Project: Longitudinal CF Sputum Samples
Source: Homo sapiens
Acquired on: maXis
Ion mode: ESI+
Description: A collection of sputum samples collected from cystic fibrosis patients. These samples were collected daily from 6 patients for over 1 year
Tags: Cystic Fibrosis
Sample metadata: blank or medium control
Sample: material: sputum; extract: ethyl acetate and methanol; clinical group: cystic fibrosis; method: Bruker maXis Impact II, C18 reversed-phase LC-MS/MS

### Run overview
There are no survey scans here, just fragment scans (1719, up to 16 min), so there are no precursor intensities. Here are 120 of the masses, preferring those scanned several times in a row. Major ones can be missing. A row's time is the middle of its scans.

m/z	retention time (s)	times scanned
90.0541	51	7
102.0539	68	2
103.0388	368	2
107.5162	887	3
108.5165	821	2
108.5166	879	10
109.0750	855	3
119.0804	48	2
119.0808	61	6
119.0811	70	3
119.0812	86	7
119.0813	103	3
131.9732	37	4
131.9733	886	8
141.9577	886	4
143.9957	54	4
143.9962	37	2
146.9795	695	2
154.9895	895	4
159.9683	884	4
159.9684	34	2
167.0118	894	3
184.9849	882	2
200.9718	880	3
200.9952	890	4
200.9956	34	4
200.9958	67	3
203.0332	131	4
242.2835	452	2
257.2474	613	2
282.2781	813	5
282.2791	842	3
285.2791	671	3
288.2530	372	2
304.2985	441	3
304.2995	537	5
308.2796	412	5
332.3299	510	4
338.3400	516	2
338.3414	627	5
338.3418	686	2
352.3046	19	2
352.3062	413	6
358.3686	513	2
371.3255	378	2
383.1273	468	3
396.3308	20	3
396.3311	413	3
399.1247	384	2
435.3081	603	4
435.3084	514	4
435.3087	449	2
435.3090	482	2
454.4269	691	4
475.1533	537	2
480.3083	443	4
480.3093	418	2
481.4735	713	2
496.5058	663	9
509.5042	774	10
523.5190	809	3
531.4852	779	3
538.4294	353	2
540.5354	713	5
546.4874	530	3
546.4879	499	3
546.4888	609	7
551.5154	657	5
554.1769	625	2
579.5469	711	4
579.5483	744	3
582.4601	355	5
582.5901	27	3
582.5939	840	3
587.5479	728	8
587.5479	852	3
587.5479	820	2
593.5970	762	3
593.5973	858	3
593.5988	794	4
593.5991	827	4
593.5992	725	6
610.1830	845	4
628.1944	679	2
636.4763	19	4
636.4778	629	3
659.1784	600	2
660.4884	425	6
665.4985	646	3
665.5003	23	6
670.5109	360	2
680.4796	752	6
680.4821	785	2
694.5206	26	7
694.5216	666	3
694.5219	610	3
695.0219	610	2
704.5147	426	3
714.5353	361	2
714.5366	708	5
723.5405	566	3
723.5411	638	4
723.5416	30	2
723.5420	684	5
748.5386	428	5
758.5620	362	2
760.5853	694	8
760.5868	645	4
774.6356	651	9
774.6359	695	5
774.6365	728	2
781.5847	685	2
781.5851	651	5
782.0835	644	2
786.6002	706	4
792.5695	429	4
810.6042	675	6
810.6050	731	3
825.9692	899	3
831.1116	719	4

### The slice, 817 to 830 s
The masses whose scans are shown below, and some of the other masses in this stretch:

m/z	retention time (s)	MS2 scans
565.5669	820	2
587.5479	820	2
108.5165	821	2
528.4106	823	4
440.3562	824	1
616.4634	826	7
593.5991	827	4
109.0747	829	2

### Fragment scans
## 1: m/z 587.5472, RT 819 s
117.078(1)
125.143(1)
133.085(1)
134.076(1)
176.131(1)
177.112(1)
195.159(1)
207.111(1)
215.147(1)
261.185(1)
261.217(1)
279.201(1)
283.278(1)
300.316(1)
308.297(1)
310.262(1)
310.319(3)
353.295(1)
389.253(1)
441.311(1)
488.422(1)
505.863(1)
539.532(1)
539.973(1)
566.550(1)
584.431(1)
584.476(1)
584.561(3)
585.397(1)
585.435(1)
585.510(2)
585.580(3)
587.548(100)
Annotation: The ion is C36H72N2NaO2+. This ion alone may not settle the call.

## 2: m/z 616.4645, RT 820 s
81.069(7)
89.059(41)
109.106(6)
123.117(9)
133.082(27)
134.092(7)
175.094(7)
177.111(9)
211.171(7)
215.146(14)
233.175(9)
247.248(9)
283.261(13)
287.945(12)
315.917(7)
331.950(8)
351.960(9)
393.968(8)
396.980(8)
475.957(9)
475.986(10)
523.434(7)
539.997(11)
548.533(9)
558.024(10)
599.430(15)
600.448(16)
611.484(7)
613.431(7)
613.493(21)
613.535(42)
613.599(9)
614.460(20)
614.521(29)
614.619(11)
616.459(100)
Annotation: Low-mass fragments fit 123.117 C9H15+, 89.059 C4H9O2+. No confident formula. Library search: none.

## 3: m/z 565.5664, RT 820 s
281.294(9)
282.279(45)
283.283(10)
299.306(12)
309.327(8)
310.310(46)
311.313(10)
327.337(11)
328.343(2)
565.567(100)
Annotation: C36H73N2O2+; most likely C36H72N2O2 as [M+H]+. No structure assigned.
Peak assignments: 281.294 C18H37N2+; 282.279 C18H36NO+; 299.306 C18H39N2O+; 309.327 C20H41N2+; 310.310 C20H40NO+; 327.337 C20H43N2O+; 565.567 C36H73N2O2+ (precursor)
Structure candidates for C36H72N2O2 [M+H]+, most likely first: N-[2-(hexadecanoylamino)ethyl]octadecanamide, CCCCCCCCCCCCCCCCCC(=O)NCCNC(=O)CCCCCCCCCCCCCCC 0.54; other 0.46

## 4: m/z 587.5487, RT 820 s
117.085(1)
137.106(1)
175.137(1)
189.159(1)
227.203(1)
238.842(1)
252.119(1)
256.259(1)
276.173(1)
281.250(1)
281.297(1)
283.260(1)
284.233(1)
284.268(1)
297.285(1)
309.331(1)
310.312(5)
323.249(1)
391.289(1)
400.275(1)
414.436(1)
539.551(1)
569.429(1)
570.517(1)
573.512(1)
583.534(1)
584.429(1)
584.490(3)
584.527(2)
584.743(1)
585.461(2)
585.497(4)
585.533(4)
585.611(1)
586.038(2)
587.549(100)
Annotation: The ion is C36H72N2NaO2+. This ion alone may not settle the call.

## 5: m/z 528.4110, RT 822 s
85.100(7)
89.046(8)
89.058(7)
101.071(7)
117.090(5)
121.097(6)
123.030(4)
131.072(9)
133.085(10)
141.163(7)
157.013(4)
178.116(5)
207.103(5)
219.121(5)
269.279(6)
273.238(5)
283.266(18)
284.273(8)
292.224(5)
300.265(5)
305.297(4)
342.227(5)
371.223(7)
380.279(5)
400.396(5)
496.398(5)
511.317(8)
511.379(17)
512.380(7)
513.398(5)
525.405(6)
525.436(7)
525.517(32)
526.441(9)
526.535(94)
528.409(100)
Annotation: Low-mass fragments fit 141.163 C10H21+, 101.071 C4H9N2O+, 89.058 C4H9O2+, 85.100 C6H13+. No confident formula. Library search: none.

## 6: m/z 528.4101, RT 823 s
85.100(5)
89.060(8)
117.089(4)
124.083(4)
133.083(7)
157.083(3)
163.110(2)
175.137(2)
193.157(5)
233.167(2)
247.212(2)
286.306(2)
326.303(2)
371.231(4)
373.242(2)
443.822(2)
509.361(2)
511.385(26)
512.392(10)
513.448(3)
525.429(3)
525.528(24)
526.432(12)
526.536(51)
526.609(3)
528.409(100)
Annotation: Neutral losses: NH3 to 511.385. Low-mass fragments fit 89.060 C4H9O2+, 85.100 C6H13+. No confident formula. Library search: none.

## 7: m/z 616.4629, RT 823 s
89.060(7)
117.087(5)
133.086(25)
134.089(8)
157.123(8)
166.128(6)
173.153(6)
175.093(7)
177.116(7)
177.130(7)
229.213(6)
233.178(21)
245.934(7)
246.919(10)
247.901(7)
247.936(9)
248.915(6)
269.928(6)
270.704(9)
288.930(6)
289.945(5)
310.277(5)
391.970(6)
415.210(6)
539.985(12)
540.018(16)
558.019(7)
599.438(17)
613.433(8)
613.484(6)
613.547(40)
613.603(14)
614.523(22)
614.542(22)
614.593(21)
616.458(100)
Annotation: Best ion formula, uncertain: C30H66NO11+.

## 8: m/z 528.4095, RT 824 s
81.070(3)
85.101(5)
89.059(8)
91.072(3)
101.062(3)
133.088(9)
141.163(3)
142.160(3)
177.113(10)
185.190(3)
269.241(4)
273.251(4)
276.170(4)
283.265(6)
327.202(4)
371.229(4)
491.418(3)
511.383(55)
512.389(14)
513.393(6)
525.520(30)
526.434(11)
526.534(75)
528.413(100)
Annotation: Neutral losses: NH3 to 511.383. Low-mass fragments fit 89.059 C4H9O2+, 85.101 C6H13+. No confident formula. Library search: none.

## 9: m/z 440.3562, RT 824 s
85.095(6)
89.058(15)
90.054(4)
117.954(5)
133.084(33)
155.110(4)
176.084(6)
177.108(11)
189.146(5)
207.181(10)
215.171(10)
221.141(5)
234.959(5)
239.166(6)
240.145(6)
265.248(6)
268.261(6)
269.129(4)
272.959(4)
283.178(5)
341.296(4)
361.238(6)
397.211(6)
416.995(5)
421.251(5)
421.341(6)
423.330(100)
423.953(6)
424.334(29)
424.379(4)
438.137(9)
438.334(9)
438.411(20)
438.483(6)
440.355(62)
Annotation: Best ion formula, uncertain: C22H50NO7+. The call may need more than this one scan.
Peak assignments: 89.058 C4H9O2+; 133.084 C6H13O3+; 240.145 C9H22NO6+; 423.330 C22H47O7+ (loss of NH3); 440.355 C22H50NO7+ (precursor)
Structure candidates for C22H46O7 [M+NH4]+, most likely first: CCCCCCCCCCOCCOCCOCCOCCOCCOCCO 0.30; CC(C)CCCCCCCOCCOCCOCCOCCOCCOCCO 0.03; other 0.67

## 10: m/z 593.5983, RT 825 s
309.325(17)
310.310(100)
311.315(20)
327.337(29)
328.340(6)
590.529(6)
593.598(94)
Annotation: [M+H]+ of C38H76N2O2; a weak lead is CCCCCCCCCCCCCCCCCC(=O)NCCNC(=O)CCCCCCCCCCCCCCCCC or something close to it.
Peak assignments: 309.325 C20H41N2+; 310.310 C20H40NO+; 327.337 C20H43N2O+; 593.598 C38H77N2O2+ (precursor)
Structure candidates for C38H76N2O2 [M+H]+, most likely first: CCCCCCCCCCCCCCCCCC(=O)NCCNC(=O)CCCCCCCCCCCCCCCCC 0.44; other 0.56

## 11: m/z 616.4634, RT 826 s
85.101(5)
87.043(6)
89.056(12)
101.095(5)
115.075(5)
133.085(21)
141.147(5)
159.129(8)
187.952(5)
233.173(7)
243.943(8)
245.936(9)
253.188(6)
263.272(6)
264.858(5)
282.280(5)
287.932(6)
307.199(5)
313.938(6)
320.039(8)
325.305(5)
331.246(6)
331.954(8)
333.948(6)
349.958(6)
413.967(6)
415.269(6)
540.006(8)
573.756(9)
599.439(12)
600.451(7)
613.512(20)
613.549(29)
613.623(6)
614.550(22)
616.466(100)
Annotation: Best ion formula, uncertain: C30H66NO11+.

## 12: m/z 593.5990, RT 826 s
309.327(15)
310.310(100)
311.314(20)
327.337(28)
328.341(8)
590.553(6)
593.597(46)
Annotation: [M+H]+ of C38H76N2O2; a weak lead is CCCCCCCCCCCCCCCCCC(=O)NCCNC(=O)CCCCCCCCCCCCCCCCC or something close to it.
Peak assignments: 309.327 C20H41N2+; 310.310 C20H40NO+; 327.337 C20H43N2O+; 593.597 C38H77N2O2+ (precursor)
Structure candidates for C38H76N2O2 [M+H]+, most likely first: CCCCCCCCCCCCCCCCCC(=O)NCCNC(=O)CCCCCCCCCCCCCCCCC 0.44; other 0.56

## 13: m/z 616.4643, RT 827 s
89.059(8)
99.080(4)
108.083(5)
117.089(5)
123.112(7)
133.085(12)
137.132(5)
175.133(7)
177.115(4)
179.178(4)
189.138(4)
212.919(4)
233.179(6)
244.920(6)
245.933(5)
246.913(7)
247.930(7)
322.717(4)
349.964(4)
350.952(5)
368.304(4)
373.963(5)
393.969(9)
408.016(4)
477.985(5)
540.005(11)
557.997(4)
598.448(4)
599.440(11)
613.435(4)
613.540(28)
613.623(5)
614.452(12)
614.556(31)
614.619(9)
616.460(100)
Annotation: Neutral losses: NH3 to 599.440. Low-mass fragments fit 89.059 C4H9O2+. No confident formula. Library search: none.

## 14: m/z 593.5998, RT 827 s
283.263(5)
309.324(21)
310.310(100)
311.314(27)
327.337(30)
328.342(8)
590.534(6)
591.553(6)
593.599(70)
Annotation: [M+H]+ of C38H76N2O2; a weak lead is CCCCCCCCCCCCCCCCCC(=O)NCCNC(=O)CCCCCCCCCCCCCCCCC or something close to it. Class: Fatty Acyls.
Peak assignments: 283.263 C18H35O2+; 309.324 C20H41N2+; 310.310 C20H40NO+; 327.337 C20H43N2O+; 593.599 C38H77N2O2+ (precursor)
Structure candidates for C38H76N2O2 [M+H]+, most likely first: CCCCCCCCCCCCCCCCCC(=O)NCCNC(=O)CCCCCCCCCCCCCCCCC 0.43; other 0.57

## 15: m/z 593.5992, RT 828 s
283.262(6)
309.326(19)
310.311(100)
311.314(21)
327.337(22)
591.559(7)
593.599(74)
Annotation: [M+H]+ of C38H76N2O2; a weak lead is CCCCCCCCCCCCCCCCCC(=O)NCCNC(=O)CCCCCCCCCCCCCCCCC or something close to it.
Peak assignments: 283.262 C18H35O2+; 309.326 C20H41N2+; 310.311 C20H40NO+; 327.337 C20H43N2O+; 593.599 C38H77N2O2+ (precursor)
Structure candidates for C38H76N2O2 [M+H]+, most likely first: CCCCCCCCCCCCCCCCCC(=O)NCCNC(=O)CCCCCCCCCCCCCCCCC 0.43; other 0.57

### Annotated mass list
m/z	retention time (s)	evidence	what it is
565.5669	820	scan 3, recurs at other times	probably C36H72N2O2 [M+H]+ (perhaps background, or a peak's tail)
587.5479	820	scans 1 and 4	probably C36H72N2NaO2+
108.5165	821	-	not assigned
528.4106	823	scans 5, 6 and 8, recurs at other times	not assigned (perhaps background, or a peak's tail)
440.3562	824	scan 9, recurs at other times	tentatively C22H50NO7+ (perhaps background, or a peak's tail)
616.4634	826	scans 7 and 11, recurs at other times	tentatively C30H66NO11+ (perhaps background, or a peak's tail)
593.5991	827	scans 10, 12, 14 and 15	tentatively CCCCCCCCCCCCCCCCCC(=O)NCCNC(=O)CCCCCCCCCCCCCCCCC or an isomer, C38H76N2O2 [M+H]+, usually a lab contaminant
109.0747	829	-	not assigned